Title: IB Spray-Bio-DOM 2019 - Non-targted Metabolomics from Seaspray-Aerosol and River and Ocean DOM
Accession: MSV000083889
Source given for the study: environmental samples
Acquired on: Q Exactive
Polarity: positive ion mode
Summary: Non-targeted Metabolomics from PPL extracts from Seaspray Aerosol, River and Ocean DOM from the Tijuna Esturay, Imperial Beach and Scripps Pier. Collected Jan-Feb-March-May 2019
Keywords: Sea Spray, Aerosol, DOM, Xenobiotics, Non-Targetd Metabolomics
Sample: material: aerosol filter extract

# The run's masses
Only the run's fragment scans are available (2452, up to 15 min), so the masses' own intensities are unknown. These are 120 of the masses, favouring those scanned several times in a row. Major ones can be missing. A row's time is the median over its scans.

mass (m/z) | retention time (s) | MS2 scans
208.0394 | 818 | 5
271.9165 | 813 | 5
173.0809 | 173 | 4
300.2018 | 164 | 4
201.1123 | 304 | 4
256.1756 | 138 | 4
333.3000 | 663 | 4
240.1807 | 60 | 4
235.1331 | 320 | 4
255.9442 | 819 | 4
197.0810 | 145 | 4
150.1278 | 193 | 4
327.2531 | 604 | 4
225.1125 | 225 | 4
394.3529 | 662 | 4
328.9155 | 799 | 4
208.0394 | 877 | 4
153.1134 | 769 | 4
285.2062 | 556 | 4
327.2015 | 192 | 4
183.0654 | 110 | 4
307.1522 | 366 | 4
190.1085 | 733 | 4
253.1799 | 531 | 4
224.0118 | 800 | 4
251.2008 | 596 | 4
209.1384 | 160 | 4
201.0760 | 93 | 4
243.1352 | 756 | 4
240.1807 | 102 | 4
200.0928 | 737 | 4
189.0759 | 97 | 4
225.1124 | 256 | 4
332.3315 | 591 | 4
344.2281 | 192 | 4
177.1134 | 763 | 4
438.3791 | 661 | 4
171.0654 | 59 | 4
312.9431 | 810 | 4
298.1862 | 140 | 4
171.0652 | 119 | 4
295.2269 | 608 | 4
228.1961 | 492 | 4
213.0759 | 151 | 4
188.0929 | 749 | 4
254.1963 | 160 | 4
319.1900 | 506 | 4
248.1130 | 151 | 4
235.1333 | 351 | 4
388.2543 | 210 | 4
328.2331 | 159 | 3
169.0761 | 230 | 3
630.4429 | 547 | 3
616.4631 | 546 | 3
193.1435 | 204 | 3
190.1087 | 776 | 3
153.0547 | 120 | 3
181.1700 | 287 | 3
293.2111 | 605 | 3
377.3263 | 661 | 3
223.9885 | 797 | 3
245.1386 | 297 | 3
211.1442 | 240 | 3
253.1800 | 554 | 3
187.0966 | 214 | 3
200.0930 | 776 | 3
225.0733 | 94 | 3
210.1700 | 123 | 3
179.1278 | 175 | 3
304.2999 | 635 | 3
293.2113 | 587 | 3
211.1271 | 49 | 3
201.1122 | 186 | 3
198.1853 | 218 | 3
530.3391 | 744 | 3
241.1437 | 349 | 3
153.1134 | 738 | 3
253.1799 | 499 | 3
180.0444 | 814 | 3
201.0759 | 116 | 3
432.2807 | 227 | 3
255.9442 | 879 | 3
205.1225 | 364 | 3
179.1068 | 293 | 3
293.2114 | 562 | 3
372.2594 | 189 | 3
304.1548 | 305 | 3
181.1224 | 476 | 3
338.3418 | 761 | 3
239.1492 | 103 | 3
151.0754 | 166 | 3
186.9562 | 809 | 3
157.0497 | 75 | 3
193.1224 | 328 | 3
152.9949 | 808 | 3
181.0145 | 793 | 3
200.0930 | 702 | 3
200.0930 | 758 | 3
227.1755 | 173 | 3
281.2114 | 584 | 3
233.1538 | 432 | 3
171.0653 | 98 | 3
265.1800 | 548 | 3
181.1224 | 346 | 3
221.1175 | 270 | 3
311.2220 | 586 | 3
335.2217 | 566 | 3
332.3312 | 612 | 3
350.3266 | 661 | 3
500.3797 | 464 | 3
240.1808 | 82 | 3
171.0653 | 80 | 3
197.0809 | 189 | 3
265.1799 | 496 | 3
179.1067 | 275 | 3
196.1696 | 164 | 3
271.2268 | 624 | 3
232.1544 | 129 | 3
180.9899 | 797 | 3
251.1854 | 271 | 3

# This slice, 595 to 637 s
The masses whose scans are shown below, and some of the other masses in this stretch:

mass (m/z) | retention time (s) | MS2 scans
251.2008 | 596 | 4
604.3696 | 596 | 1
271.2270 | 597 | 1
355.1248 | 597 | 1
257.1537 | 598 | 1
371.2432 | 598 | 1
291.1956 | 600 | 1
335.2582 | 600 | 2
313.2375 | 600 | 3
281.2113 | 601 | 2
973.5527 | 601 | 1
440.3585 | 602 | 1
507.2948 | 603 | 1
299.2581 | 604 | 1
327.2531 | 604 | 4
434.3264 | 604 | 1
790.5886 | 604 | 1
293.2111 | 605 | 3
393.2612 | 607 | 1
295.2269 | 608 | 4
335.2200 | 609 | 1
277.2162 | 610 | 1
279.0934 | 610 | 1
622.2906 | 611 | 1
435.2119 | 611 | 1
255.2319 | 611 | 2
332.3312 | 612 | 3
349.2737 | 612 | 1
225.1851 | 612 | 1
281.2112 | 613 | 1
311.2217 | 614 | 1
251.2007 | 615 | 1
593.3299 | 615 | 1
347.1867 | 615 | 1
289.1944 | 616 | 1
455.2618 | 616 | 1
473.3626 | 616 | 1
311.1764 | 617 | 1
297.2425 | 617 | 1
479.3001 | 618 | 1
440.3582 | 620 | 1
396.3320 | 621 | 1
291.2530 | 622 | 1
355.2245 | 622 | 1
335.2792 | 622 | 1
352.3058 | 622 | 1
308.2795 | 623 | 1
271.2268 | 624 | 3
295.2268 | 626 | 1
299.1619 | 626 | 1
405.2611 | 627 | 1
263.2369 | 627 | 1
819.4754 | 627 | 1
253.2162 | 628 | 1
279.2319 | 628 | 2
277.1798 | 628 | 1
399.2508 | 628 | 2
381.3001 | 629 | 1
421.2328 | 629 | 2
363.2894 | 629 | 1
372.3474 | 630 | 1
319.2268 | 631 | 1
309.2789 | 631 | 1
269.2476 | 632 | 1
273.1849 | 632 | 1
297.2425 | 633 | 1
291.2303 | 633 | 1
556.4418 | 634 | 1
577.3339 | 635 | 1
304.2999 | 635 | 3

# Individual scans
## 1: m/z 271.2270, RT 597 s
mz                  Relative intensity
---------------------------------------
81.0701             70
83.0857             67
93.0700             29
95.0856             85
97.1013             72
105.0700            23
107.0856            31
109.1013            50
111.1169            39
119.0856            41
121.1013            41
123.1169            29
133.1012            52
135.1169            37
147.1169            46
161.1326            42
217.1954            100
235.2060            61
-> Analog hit: 12-Hydroxy lauric acid | O=C(O)CCCCCCCCCCCO | [M+H]+ | delta +54.0470 | +C4H6. 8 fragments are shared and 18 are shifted. Likely C16H30O3, observed as [M+H]+. The link is tentative.
Fragment ions:
- m/z 235.2060 C16H27O+
- m/z 217.1954 C16H25+
- m/z 147.1169 C11H15+
- m/z 135.1169 C10H15+
- m/z 123.1169 C9H15+
- m/z 111.1169 C8H15+
- m/z 109.1013 C8H13+
- m/z 107.0856 C8H11+
- m/z 97.1013 C7H13+
- m/z 95.0856 C7H11+
- m/z 93.0700 C7H9+
- m/z 83.0857 C6H11+
- m/z 81.0701 C6H9+

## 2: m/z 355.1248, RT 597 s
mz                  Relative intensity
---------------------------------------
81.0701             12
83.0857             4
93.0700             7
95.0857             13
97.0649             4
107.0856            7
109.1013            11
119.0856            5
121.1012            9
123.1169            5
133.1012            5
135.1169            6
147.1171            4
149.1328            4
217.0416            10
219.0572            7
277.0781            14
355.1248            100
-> Losses from the precursor: C6H6 to 277.0781. Candidate ion formulas, none certain: C20H17F2N2O2+ 0.58; C14H19N4O7+ 0.25; C17H24ClN2O2S+ 0.12. Top candidate: [M+H]+ of C20H16F2N2O2. Under C20H17F2N2O2+: assigned product ions: 219.0572 C11H8FN2O2+, 217.0416 C11H6FN2O2+, 119.0856 C9H11+, 109.1013 C8H13+, 107.0856 C8H11+, 97.0649 C6H9O+, 95.0857 C7H11+, 93.0700 C7H9+, 83.0857 C6H11+, 81.0701 C6H9+.

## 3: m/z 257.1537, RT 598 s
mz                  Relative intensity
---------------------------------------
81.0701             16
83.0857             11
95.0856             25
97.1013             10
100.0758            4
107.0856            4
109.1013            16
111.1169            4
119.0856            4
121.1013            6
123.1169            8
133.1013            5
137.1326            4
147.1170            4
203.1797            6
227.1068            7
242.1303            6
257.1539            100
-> Ion formula C17H21O2+; adduct and structure open.
Fragment ions:
- m/z 257.1539 C17H21O2+ (precursor)
- m/z 242.1303 C16H18O2+•
- m/z 227.1068 C15H15O2+
- m/z 147.1170 C11H15+
- m/z 137.1326 C10H17+
- m/z 123.1169 C9H15+
- m/z 119.0856 C9H11+
- m/z 111.1169 C8H15+
- m/z 109.1013 C8H13+
- m/z 107.0856 C8H11+
- m/z 97.1013 C7H13+
- m/z 95.0856 C7H11+
- m/z 83.0857 C6H11+
- m/z 81.0701 C6H9+

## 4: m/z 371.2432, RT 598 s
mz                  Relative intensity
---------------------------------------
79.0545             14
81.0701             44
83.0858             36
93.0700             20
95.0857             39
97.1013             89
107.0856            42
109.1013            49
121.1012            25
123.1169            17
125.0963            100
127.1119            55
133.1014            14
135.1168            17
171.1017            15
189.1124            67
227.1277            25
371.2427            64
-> C20H35O6+; most likely C20H34O6 as [M+H]+. No structure assigned.
Fragment ions:
- m/z 371.2427 C20H35O6+ (precursor)
- m/z 227.1277 C12H19O4+
- m/z 189.1124 C9H17O4+
- m/z 171.1017 C9H15O3+
- m/z 135.1168 C10H15+
- m/z 127.1119 C8H15O+
- m/z 125.0963 C8H13O+
- m/z 123.1169 C9H15+
- m/z 109.1013 C8H13+
- m/z 107.0856 C8H11+
- m/z 97.1013 C7H13+
- m/z 95.0857 C7H11+
- m/z 93.0700 C7H9+
- m/z 83.0858 C6H11+
- m/z 81.0701 C6H9+
- m/z 79.0545 C6H7+

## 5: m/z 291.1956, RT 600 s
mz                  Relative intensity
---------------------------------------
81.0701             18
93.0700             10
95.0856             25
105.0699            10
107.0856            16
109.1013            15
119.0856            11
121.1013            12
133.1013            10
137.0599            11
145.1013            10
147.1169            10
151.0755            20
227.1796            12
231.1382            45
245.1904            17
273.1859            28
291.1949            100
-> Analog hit: 12,15-dihydroxy-7-methyl-8-oxabicyclo[11.3.0]hexadeca-2,10-dien-9-one | CC1CCCC=CC2CC(O)CC2C(O)C=CC(=O)O1 | [M+H-H2O]+ | delta +28.0313 | +C2H4. 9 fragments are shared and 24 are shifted. That gives C18H27O3+. Treat the relationship as a lead only.
Fragment ions:
- m/z 291.1949 C18H27O3+ (precursor)
- m/z 273.1859 C18H25O2+
- m/z 245.1904 C17H25O+
- m/z 227.1796 C17H23+
- m/z 151.0755 C9H11O2+
- m/z 147.1169 C11H15+
- m/z 145.1013 C11H13+
- m/z 119.0856 C9H11+
- m/z 109.1013 C8H13+
- m/z 107.0856 C8H11+
- m/z 105.0699 C8H9+
- m/z 95.0856 C7H11+
- m/z 93.0700 C7H9+
- m/z 81.0701 C6H9+

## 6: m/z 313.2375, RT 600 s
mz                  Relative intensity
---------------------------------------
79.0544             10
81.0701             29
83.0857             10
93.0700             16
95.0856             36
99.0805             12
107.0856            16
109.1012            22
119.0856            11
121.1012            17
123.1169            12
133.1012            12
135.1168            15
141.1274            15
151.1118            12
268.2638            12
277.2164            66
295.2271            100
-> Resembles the [M+H-H2O]+ spectrum of FA 18:2;O3 (m/z 311.2217); the precursor differs by +H2. (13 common, 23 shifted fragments) Ion formula C18H33O4+. Reads as two more hydrogens (a reduced form). Treat the relationship as a lead only.
Fragment ions:
- m/z 295.2271 C18H31O3+
- m/z 277.2164 C18H29O2+
- m/z 151.1118 C10H15O+
- m/z 135.1168 C10H15+
- m/z 123.1169 C9H15+
- m/z 119.0856 C9H11+
- m/z 109.1012 C8H13+
- m/z 107.0856 C8H11+
- m/z 99.0805 C6H11O+
- m/z 95.0856 C7H11+
- m/z 93.0700 C7H9+
- m/z 83.0857 C6H11+
- m/z 81.0701 C6H9+
- m/z 79.0544 C6H7+

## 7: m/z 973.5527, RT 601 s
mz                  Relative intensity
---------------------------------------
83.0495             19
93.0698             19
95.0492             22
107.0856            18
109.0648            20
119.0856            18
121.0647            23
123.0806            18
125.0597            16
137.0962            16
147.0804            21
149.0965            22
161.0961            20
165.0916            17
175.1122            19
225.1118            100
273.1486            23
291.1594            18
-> Low-mass fragments fit 165.0916 C10H13O2+, 149.0965 C10H13O+, 137.0962 C9H13O+, 125.0597 C7H9O2+, 121.0647 C8H9O+, 119.0856 C9H11+, 109.0648 C7H9O+, 107.0856 C8H11+, 95.0492 C6H7O+, 93.0698 C7H9+, 83.0495 C5H7O+.

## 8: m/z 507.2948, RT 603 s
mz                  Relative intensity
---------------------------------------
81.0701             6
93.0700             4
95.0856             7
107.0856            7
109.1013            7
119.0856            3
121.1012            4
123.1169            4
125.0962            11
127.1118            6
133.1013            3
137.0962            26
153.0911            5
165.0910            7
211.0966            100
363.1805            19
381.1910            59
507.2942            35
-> Ion formula probably C28H43O8+.
Fragment ions:
- m/z 507.2942 C28H43O8+ (precursor)
- m/z 381.1910 C20H29O7+
- m/z 363.1805 C20H27O6+
- m/z 211.0966 C11H15O4+
- m/z 165.0910 C10H13O2+
- m/z 153.0911 C9H13O2+
- m/z 137.0962 C9H13O+
- m/z 127.1118 C8H15O+
- m/z 125.0962 C8H13O+
- m/z 109.1013 C8H13+
- m/z 107.0856 C8H11+
- m/z 95.0856 C7H11+
- m/z 93.0700 C7H9+
- m/z 81.0701 C6H9+

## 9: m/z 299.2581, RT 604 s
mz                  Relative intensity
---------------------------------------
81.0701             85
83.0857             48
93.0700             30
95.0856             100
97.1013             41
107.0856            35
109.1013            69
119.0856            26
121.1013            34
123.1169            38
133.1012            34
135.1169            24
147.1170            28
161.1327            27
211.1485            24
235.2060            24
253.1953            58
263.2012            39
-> C18H35O3+; most likely C18H34O3 as [M+H]+. No structure assigned.
Fragment ions:
- m/z 235.2060 C16H27O+
- m/z 161.1327 C12H17+
- m/z 147.1170 C11H15+
- m/z 135.1169 C10H15+
- m/z 123.1169 C9H15+
- m/z 119.0856 C9H11+
- m/z 109.1013 C8H13+
- m/z 107.0856 C8H11+
- m/z 97.1013 C7H13+
- m/z 95.0856 C7H11+
- m/z 93.0700 C7H9+
- m/z 83.0857 C6H11+
- m/z 81.0701 C6H9+
Possible structures for C18H34O3 [M+H]+ (probability):
- FA 18:1+1O, CCCCCCCCC1OC1CCCCCCCC(=O)O: 9%
- 9-Oxooctadecanoic acid, CCCCCCCCCC(=O)CCCCCCCC(=O)O: 4%
- something else: 87%

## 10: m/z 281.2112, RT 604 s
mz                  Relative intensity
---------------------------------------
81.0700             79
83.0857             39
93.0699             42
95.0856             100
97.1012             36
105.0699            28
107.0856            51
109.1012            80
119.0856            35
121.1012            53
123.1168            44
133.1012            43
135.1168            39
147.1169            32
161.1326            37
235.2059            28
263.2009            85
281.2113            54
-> Ion formula C17H29O3+; adduct and structure open.
Fragment ions:
- m/z 281.2113 C17H29O3+ (precursor)
- m/z 263.2009 C17H27O2+
- m/z 235.2059 C16H27O+
- m/z 161.1326 C12H17+
- m/z 147.1169 C11H15+
- m/z 135.1168 C10H15+
- m/z 123.1168 C9H15+
- m/z 119.0856 C9H11+
- m/z 109.1012 C8H13+
- m/z 107.0856 C8H11+
- m/z 105.0699 C8H9+
- m/z 97.1012 C7H13+
- m/z 95.0856 C7H11+
- m/z 93.0699 C7H9+
- m/z 83.0857 C6H11+
- m/z 81.0700 C6H9+

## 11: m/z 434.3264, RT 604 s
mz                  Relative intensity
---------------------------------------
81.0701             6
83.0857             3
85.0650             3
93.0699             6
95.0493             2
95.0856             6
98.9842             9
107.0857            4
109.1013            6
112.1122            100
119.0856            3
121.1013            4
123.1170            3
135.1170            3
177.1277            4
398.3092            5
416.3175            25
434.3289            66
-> Ion formula C26H44NO4+; adduct and structure open. Class: Steroids and steroid derivatives.
Fragment ions:
- m/z 434.3289 C26H44NO4+ (precursor)
- m/z 112.1122 C7H14N+
- m/z 109.1013 C8H13+
- m/z 95.0856 C7H11+
- m/z 93.0699 C7H9+
- m/z 81.0701 C6H9+

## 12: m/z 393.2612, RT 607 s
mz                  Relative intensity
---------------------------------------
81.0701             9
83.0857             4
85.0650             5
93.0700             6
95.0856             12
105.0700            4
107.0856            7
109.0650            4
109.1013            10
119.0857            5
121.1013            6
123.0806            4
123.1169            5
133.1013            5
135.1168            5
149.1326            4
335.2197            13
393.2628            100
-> Ion formula probably C21H38NaO5+. This ion alone may not settle the call.
Fragment ions:
- m/z 393.2628 C21H38NaO5+ (precursor)
- m/z 335.2197 C18H32NaO4+
- m/z 149.1326 C11H17+
- m/z 135.1168 C10H15+
- m/z 123.1169 C9H15+
- m/z 119.0857 C9H11+
- m/z 109.1013 C8H13+
- m/z 109.0650 C7H9O+
- m/z 107.0856 C8H11+
- m/z 105.0700 C8H9+
- m/z 95.0856 C7H11+
- m/z 93.0700 C7H9+
- m/z 85.0650 C5H9O+
- m/z 83.0857 C6H11+
- m/z 81.0701 C6H9+

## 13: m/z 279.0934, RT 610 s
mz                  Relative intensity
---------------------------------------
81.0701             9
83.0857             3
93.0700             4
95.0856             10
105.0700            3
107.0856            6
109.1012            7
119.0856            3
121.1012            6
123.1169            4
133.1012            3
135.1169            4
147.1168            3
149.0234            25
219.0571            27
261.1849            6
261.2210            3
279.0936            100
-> Ion formula probably C18H16OP+. The call may need more than this one scan.

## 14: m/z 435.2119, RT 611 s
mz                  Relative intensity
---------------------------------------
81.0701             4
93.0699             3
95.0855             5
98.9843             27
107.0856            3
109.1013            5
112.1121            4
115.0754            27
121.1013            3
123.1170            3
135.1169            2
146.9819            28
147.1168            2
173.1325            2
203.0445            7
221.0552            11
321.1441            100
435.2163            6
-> C18H37NaO8P+; most likely C18H37O8P as [M+Na]+. No structure assigned. Class: Organic phosphoric acids and derivatives.
Fragment ions:
- m/z 435.2163 C18H37NaO8P+ (precursor)
- m/z 321.1441 C12H27NaO6P+
- m/z 221.0552 C6H15NaO5P+
- m/z 203.0445 C6H13NaO4P+
- m/z 146.9819 C2H5NaO4P+
- m/z 115.0754 C6H11O2+
- m/z 109.1013 C8H13+
- m/z 95.0855 C7H11+
- m/z 81.0701 C6H9+
Possible structures for C18H37O8P [M+Na]+ (probability):
- bis(2-butoxyethyl) 2-(4-oxobutoxy)ethyl phosphate, CCCCOCCOP(=O)(OCCOCCCC)OCCOCCCC=O: 11%
- CCCCOCCOP(=O)(OCCOCCCC)OCCOC(=O)CCC (in silico): 8%
- CCCCOCCOP(=O)(OCCOCCCC)OCCOC(=O)C(C)C (in silico): 3%
- something else: 78%

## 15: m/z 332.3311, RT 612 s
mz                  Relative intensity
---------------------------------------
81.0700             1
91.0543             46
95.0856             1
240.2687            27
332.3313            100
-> Ion formula C23H42N+; adduct and structure open. Class: Benzene and substituted derivatives.
Fragment ions:
- m/z 332.3313 C23H42N+ (precursor)
- m/z 240.2687 C16H34N+
- m/z 91.0543 C7H7+

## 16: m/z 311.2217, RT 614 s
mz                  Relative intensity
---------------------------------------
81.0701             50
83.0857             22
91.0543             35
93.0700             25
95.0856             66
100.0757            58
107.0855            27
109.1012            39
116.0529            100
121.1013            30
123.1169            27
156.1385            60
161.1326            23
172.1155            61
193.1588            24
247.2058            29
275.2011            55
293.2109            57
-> Ion formula C18H31O4+; adduct and structure open.
Fragment ions:
- m/z 293.2109 C18H29O3+
- m/z 275.2011 C18H27O2+
- m/z 247.2058 C17H27O+
- m/z 193.1588 C13H21O+
- m/z 161.1326 C12H17+
- m/z 123.1169 C9H15+
- m/z 109.1012 C8H13+
- m/z 107.0855 C8H11+
- m/z 95.0856 C7H11+
- m/z 93.0700 C7H9+
- m/z 91.0543 C7H7+
- m/z 83.0857 C6H11+
- m/z 81.0701 C6H9+

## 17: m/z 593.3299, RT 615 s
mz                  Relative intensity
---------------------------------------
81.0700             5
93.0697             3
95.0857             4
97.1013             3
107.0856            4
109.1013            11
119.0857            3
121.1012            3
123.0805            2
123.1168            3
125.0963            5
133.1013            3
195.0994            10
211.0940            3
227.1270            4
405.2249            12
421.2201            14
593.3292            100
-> Ion formula probably C30H50NaO10+.
Fragment ions:
- m/z 593.3292 C30H50NaO10+ (precursor)
- m/z 421.2201 C21H34NaO7+
- m/z 405.2249 C21H34NaO6+
- m/z 227.1270 C12H19O4+
- m/z 211.0940 C9H16NaO4+
- m/z 195.0994 C9H16NaO3+
- m/z 125.0963 C8H13O+
- m/z 123.1168 C9H15+
- m/z 119.0857 C9H11+
- m/z 109.1013 C8H13+
- m/z 107.0856 C8H11+
- m/z 97.1013 C7H13+
- m/z 95.0857 C7H11+
- m/z 93.0697 C7H9+
- m/z 81.0700 C6H9+

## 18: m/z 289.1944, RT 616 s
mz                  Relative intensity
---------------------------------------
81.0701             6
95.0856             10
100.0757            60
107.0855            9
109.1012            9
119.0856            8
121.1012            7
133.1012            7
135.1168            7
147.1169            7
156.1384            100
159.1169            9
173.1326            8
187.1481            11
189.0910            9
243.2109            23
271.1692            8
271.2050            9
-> Low-mass fragments fit 173.1326 C13H17+, 159.1169 C12H15+, 156.1384 C9H18NO+, 147.1169 C11H15+, 135.1168 C10H15+, 119.0856 C9H11+, 109.1012 C8H13+, 107.0855 C8H11+, 100.0757 C5H10NO+, 95.0856 C7H11+, 81.0701 C6H9+. Candidate ion formulas, none certain: C14H29N2O2S+ 0.32.

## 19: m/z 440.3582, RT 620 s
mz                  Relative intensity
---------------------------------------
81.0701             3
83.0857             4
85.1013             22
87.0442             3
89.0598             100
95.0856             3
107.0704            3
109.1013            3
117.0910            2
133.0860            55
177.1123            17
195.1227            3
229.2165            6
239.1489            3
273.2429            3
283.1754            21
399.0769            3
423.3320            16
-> C22H50NO7+; most likely C22H46O7 as [M+NH4]+. No structure assigned. Class: Organooxygen compounds.
Fragment ions:
- m/z 423.3320 C22H47O7+
- m/z 283.1754 C12H27O7+
- m/z 229.2165 C14H29O2+
- m/z 177.1123 C8H17O4+
- m/z 89.0598 C4H9O2+
- m/z 85.1013 C6H13+
Possible structures for C22H46O7 [M+NH4]+ (probability):
- CCCCCCCCCCOCCOCCOCCOCCOCCOCCO: 45%
- CC(C)CCCCCCCOCCOCCOCCOCCOCCOCCO: 6%
- something else: 49%

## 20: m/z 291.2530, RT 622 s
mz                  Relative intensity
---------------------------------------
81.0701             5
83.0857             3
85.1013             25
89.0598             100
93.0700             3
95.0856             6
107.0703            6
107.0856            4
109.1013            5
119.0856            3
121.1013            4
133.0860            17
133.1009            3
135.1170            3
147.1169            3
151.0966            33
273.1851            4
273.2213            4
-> C16H35O4+; most likely C16H34O4 as [M+H]+. No structure assigned. Class: Organooxygen compounds.
Fragment ions:
- m/z 151.0966 C6H15O4+
- m/z 109.1013 C8H13+
- m/z 107.0856 C8H11+
- m/z 107.0703 C4H11O3+
- m/z 95.0856 C7H11+
- m/z 85.1013 C6H13+
- m/z 81.0701 C6H9+

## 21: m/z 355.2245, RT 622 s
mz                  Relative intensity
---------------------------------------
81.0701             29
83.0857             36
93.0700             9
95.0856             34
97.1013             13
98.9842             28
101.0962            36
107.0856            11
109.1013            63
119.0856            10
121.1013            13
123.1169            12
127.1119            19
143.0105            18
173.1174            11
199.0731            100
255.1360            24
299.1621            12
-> C16H36O6P+; most likely C16H35O6P as [M+H]+. No structure assigned. Class: Organic phosphoric acids and derivatives.
Fragment ions:
- m/z 299.1621 C12H28O6P+
- m/z 255.1360 C10H24O5P+
- m/z 199.0731 C6H16O5P+
- m/z 173.1174 C9H17O3+
- m/z 143.0105 C2H8O5P+
- m/z 127.1119 C8H15O+
- m/z 123.1169 C9H15+
- m/z 119.0856 C9H11+
- m/z 109.1013 C8H13+
- m/z 107.0856 C8H11+
- m/z 101.0962 C6H13O+
- m/z 98.9842 H4O4P+
- m/z 97.1013 C7H13+
- m/z 95.0856 C7H11+
- m/z 93.0700 C7H9+
- m/z 83.0857 C6H11+
- m/z 81.0701 C6H9+
Possible structures for C16H35O6P [M+H]+ (probability):
- CCCCOCCOP(=O)(OCCCC)OCCOCCCC (in silico): 22%
- something else: 78%

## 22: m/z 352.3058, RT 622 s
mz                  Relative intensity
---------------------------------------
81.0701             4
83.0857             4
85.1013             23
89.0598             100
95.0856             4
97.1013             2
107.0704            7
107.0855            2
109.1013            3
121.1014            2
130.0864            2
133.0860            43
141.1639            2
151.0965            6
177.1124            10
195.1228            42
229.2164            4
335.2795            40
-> C18H42NO5+; most likely C18H38O5 as [M+NH4]+. No structure assigned. Class: Organooxygen compounds.
Fragment ions:
- m/z 335.2795 C18H39O5+
- m/z 195.1228 C8H19O5+
- m/z 151.0965 C6H15O4+
- m/z 107.0704 C4H11O3+
- m/z 85.1013 C6H13+
- m/z 81.0701 C6H9+
Possible structures for C18H38O5 [M+NH4]+ (probability):
- 2-[2-[2-(2-decoxyethoxy)ethoxy]ethoxy]ethanol, CCCCCCCCCCOCCOCCOCCOCCO: 37%
- 2-[2-[2-[2-(8-methylnonoxy)ethoxy]ethoxy]ethoxy]ethanol, CC(C)CCCCCCCOCCOCCOCCOCCO: 5%
- something else: 58%

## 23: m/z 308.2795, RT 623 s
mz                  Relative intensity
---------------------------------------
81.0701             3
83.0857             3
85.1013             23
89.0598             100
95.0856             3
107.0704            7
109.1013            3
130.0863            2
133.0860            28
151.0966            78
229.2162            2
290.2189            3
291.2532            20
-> Elutes with scan 20, and together they fit one molecule, C16H34O4, as [M+H]+ there and [M+NH4]+ here. [M+NH4]+ of C16H34O4; a weak lead is 2-[2-(2-decoxyethoxy)ethoxy]ethanol, CCCCCCCCCCOCCOCCOCCO or something close to it. Class: Organooxygen compounds.
Fragment ions:
- m/z 291.2532 C16H35O4+
- m/z 151.0966 C6H15O4+
- m/z 107.0704 C4H11O3+
- m/z 85.1013 C6H13+

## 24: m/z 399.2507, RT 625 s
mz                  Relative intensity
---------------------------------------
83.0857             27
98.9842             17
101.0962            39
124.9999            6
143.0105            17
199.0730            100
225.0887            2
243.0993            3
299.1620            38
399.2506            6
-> Putatively Tri(butoxyethyl)phosphate (C18H39O7P, [M+H]+): CCCCOCCOP(=O)(OCCOCCCC)OCCOCCCC. Class: Organic acids and derivatives / Organic phosphoric acids and derivatives.
Fragment ions:
- m/z 399.2506 C18H40O7P+ (precursor)
- m/z 299.1620 C12H28O6P+
- m/z 243.0993 C8H20O6P+
- m/z 225.0887 C8H18O5P+
- m/z 199.0730 C6H16O5P+
- m/z 143.0105 C2H8O5P+
- m/z 124.9999 C2H6O4P+
- m/z 101.0962 C6H13O+
- m/z 98.9842 H4O4P+
- m/z 83.0857 C6H11+

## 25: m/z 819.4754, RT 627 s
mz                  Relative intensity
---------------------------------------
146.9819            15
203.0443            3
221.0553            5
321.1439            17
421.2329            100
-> Appears at about the same time as scan 24, and the two masses fit one molecule, C18H39O7P, as [M+H]+ there and [2M+Na]+ here. The ion is then C36H78NaO14P2+.
Fragment ions:
- m/z 421.2329 C18H39NaO7P+
- m/z 321.1439 C12H27NaO6P+
- m/z 221.0553 C6H15NaO5P+

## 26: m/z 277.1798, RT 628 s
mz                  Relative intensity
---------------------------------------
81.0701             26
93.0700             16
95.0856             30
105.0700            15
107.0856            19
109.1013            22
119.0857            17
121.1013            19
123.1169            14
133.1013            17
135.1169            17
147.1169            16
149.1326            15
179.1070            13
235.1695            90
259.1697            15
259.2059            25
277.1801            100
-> C17H25O3+; most likely C17H24O3 as [M+H]+. No structure assigned.
Fragment ions:
- m/z 277.1801 C17H25O3+ (precursor)
- m/z 259.1697 C17H23O2+
- m/z 235.1695 C15H23O2+
- m/z 179.1070 C11H15O2+
- m/z 149.1326 C11H17+
- m/z 147.1169 C11H15+
- m/z 135.1169 C10H15+
- m/z 123.1169 C9H15+
- m/z 119.0857 C9H11+
- m/z 109.1013 C8H13+
- m/z 107.0856 C8H11+
- m/z 105.0700 C8H9+
- m/z 95.0856 C7H11+
- m/z 93.0700 C7H9+
- m/z 81.0701 C6H9+

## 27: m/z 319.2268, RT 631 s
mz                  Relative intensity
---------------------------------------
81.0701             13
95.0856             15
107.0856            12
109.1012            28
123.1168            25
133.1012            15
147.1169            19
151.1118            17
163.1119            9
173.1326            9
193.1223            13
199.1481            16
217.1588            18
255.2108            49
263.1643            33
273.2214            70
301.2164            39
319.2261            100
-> Ion formula C20H31O3+; adduct and structure open. Class: Prenol lipids.
Fragment ions:
- m/z 319.2261 C20H31O3+ (precursor)
- m/z 301.2164 C20H29O2+
- m/z 273.2214 C19H29O+
- m/z 263.1643 C16H23O3+
- m/z 255.2108 C19H27+
- m/z 217.1588 C15H21O+
- m/z 199.1481 C15H19+
- m/z 193.1223 C12H17O2+
- m/z 173.1326 C13H17+
- m/z 163.1119 C11H15O+
- m/z 151.1118 C10H15O+
- m/z 147.1169 C11H15+
- m/z 123.1168 C9H15+
- m/z 109.1012 C8H13+
- m/z 107.0856 C8H11+
- m/z 95.0856 C7H11+
- m/z 81.0701 C6H9+

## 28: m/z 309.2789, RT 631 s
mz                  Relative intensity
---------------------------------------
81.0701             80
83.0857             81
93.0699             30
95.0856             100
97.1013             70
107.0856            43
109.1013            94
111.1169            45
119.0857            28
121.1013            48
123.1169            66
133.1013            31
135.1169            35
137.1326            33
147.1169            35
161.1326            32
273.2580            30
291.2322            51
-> Ion formula C20H37O2+; adduct and structure open.
Fragment ions:
- m/z 273.2580 C20H33+
- m/z 161.1326 C12H17+
- m/z 147.1169 C11H15+
- m/z 137.1326 C10H17+
- m/z 135.1169 C10H15+
- m/z 123.1169 C9H15+
- m/z 119.0857 C9H11+
- m/z 111.1169 C8H15+
- m/z 109.1013 C8H13+
- m/z 107.0856 C8H11+
- m/z 97.1013 C7H13+
- m/z 95.0856 C7H11+
- m/z 93.0699 C7H9+
- m/z 83.0857 C6H11+
- m/z 81.0701 C6H9+

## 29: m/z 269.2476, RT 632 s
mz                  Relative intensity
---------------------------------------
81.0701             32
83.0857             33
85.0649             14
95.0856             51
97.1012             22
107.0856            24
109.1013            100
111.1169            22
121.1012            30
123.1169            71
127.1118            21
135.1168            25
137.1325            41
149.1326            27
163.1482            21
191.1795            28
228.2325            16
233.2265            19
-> C17H33O2+; most likely C17H32O2 as [M+H]+. No structure assigned.
Fragment ions:
- m/z 233.2265 C17H29+
- m/z 191.1795 C14H23+
- m/z 137.1325 C10H17+
- m/z 135.1168 C10H15+
- m/z 127.1118 C8H15O+
- m/z 123.1169 C9H15+
- m/z 111.1169 C8H15+
- m/z 109.1013 C8H13+
- m/z 107.0856 C8H11+
- m/z 97.1012 C7H13+
- m/z 95.0856 C7H11+
- m/z 85.0649 C5H9O+
- m/z 83.0857 C6H11+
- m/z 81.0701 C6H9+

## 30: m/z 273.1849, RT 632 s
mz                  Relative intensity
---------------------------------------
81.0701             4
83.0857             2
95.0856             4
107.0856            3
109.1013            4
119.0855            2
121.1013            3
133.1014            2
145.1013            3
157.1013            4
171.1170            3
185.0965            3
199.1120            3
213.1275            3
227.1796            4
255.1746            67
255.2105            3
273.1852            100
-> Ion formula C18H25O2+; adduct and structure open.
Fragment ions:
- m/z 273.1852 C18H25O2+ (precursor)
- m/z 255.1746 C18H23O+
- m/z 227.1796 C17H23+
- m/z 213.1275 C15H17O+
- m/z 185.0965 C13H13O+
- m/z 171.1170 C13H15+
- m/z 157.1013 C12H13+
- m/z 145.1013 C11H13+
- m/z 109.1013 C8H13+
- m/z 95.0856 C7H11+
- m/z 81.0701 C6H9+

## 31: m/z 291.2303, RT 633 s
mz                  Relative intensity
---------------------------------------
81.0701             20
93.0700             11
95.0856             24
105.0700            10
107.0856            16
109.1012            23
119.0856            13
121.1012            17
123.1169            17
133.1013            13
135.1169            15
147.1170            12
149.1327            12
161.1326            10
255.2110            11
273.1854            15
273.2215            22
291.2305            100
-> Elutes with scan 29, and together they fit one molecule, C17H32O2, as [M+H]+ there and [M+Na]+ here. The ion is then C17H32NaO2+.
Fragment ions:
- m/z 291.2305 C17H32NaO2+ (precursor)
- m/z 149.1327 C11H17+
- m/z 147.1170 C11H15+
- m/z 135.1169 C10H15+
- m/z 123.1169 C9H15+
- m/z 119.0856 C9H11+
- m/z 109.1012 C8H13+
- m/z 107.0856 C8H11+
- m/z 105.0700 C8H9+
- m/z 95.0856 C7H11+
- m/z 93.0700 C7H9+
- m/z 81.0701 C6H9+

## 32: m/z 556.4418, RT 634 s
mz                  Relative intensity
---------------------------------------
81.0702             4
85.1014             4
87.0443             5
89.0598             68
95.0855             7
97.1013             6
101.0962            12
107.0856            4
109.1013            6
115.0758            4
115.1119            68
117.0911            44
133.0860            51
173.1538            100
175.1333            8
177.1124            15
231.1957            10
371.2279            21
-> C28H62NO9+; most likely C28H58O9 as [M+NH4]+. No structure assigned. Class: Organooxygen compounds.
Fragment ions:
- m/z 371.2279 C16H35O9+
- m/z 231.1957 C13H27O3+
- m/z 177.1124 C8H17O4+
- m/z 175.1333 C9H19O3+
- m/z 173.1538 C10H21O2+
- m/z 117.0911 C6H13O2+
- m/z 115.1119 C7H15O+
- m/z 109.1013 C8H13+
- m/z 101.0962 C6H13O+
- m/z 97.1013 C7H13+
- m/z 95.0855 C7H11+
- m/z 89.0598 C4H9O2+
- m/z 87.0443 C4H7O2+
- m/z 85.1014 C6H13+
- m/z 81.0702 C6H9+

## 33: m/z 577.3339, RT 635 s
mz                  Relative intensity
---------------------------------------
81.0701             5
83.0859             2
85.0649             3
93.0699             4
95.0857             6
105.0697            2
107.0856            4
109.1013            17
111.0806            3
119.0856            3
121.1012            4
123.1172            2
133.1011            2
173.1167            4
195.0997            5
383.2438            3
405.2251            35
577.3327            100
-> Low-mass fragments fit 123.1172 C9H15+, 119.0856 C9H11+, 111.0806 C7H11O+, 109.1013 C8H13+, 107.0856 C8H11+, 105.0697 C8H9+, 95.0857 C7H11+, 93.0699 C7H9+, 85.0649 C5H9O+, 83.0859 C6H11+, 81.0701 C6H9+. Candidate ion formulas, none certain: C30H50NaO9+ 0.15.

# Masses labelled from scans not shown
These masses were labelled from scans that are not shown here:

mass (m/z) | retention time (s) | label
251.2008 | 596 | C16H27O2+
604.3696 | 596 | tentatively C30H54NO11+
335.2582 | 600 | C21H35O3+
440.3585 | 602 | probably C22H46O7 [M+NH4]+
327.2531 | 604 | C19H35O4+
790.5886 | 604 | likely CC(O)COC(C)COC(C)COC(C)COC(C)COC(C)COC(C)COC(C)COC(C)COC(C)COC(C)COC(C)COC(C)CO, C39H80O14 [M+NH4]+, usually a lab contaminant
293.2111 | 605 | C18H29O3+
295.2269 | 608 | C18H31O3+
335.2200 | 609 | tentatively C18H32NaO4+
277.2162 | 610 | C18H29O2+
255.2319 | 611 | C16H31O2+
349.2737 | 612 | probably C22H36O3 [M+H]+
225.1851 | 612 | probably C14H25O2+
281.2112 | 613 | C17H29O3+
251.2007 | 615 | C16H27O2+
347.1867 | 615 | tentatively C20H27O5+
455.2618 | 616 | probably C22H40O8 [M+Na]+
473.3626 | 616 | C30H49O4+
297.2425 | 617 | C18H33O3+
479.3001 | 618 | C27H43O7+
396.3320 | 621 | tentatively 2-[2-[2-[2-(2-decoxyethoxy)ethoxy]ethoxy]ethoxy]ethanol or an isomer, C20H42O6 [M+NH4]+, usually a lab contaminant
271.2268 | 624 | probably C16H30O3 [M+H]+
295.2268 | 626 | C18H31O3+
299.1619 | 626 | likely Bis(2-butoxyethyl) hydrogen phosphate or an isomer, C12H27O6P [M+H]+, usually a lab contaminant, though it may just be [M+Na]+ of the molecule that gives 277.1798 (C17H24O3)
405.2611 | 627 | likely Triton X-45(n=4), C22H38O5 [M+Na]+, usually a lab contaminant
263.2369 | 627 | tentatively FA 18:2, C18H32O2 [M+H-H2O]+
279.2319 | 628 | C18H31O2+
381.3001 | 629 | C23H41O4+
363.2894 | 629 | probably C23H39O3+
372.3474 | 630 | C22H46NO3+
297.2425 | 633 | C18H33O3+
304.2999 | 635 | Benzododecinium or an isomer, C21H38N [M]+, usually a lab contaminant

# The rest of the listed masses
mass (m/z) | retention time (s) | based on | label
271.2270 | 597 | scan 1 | probably C16H30O3 [M+H]+
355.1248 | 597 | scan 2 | unknown
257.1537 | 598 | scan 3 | C17H21O2+
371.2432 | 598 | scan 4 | probably C20H34O6 [M+H]+
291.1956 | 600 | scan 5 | C18H27O3+
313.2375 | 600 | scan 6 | C18H33O4+
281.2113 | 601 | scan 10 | C17H29O3+
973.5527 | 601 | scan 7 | unknown
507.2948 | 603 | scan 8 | tentatively C28H43O8+
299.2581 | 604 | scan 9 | probably C18H34O3 [M+H]+
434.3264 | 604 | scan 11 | C26H44NO4+
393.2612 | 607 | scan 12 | tentatively C21H38NaO5+
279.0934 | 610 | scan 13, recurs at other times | tentatively C18H16OP+ (perhaps background, or a peak's tail)
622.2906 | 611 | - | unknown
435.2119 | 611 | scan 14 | probably C18H37O8P [M+Na]+
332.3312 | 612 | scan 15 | C23H42N+
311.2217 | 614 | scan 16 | C18H31O4+
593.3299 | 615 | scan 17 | tentatively C30H50NaO10+
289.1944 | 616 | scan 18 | unknown
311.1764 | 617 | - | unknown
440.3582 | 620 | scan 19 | probably C22H46O7 [M+NH4]+
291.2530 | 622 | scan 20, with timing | probably [M+H]+ of the molecule that gives 308.2795 (tentatively 2-[2-(2-decoxyethoxy)ethoxy]ethanol or an isomer), usually a lab contaminant
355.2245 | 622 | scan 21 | probably C16H35O6P [M+H]+
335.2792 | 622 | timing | probably [M+H]+ of the molecule that gives 352.3058 (C18H38O5)
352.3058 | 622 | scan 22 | probably C18H38O5 [M+NH4]+
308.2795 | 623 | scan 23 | tentatively 2-[2-(2-decoxyethoxy)ethoxy]ethanol or an isomer, C16H34O4 [M+NH4]+, usually a lab contaminant
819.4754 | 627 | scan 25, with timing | probably [2M+Na]+ of the molecule that gives 399.2508 (putatively Tri(butoxyethyl)phosphate), usually a lab contaminant
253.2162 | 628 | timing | probably [M+H-H2O]+ of the molecule that gives 271.2268 (C16H30O3)
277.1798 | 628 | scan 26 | probably C17H24O3 [M+H]+
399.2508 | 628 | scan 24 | putatively Tri(butoxyethyl)phosphate, C18H39O7P [M+H]+, usually a lab contaminant
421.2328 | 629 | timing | probably [M+Na]+ of the molecule that gives 399.2508 (putatively Tri(butoxyethyl)phosphate), usually a lab contaminant
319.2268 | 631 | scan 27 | C20H31O3+
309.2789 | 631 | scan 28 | C20H37O2+
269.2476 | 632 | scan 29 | probably C17H32O2 [M+H]+
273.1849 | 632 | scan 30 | C18H25O2+
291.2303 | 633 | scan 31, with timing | probably [M+Na]+ of the molecule that gives 269.2476 (C17H32O2)
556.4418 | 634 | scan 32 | probably C28H58O9 [M+NH4]+, in a PEG-type series, so probably a contaminant
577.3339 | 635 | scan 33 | unknown

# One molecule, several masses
- At 622 s, 2 masses probably come from one molecule, C18H38O5: 352.3058 [M+NH4]+ and 335.2792 [M+H]+.
- At 623 s, 2 masses probably come from one molecule, tentatively 2-[2-(2-decoxyethoxy)ethoxy]ethanol or an isomer (C16H34O4), usually a lab contaminant: 308.2795 [M+NH4]+ and 291.2530 [M+H]+.
- At 624 s, 2 masses probably come from one molecule, C16H30O3: 271.2268 [M+H]+ and 253.2162 [M+H-H2O]+.
- At 628 s, 3 masses probably come from one molecule, putatively Tri(butoxyethyl)phosphate (C18H39O7P), usually a lab contaminant: 399.2508 [M+H]+, 421.2328 [M+Na]+ and 819.4754 [2M+Na]+.
- At 632 s, 2 masses probably come from one molecule, C17H32O2: 269.2476 [M+H]+ and 291.2303 [M+Na]+.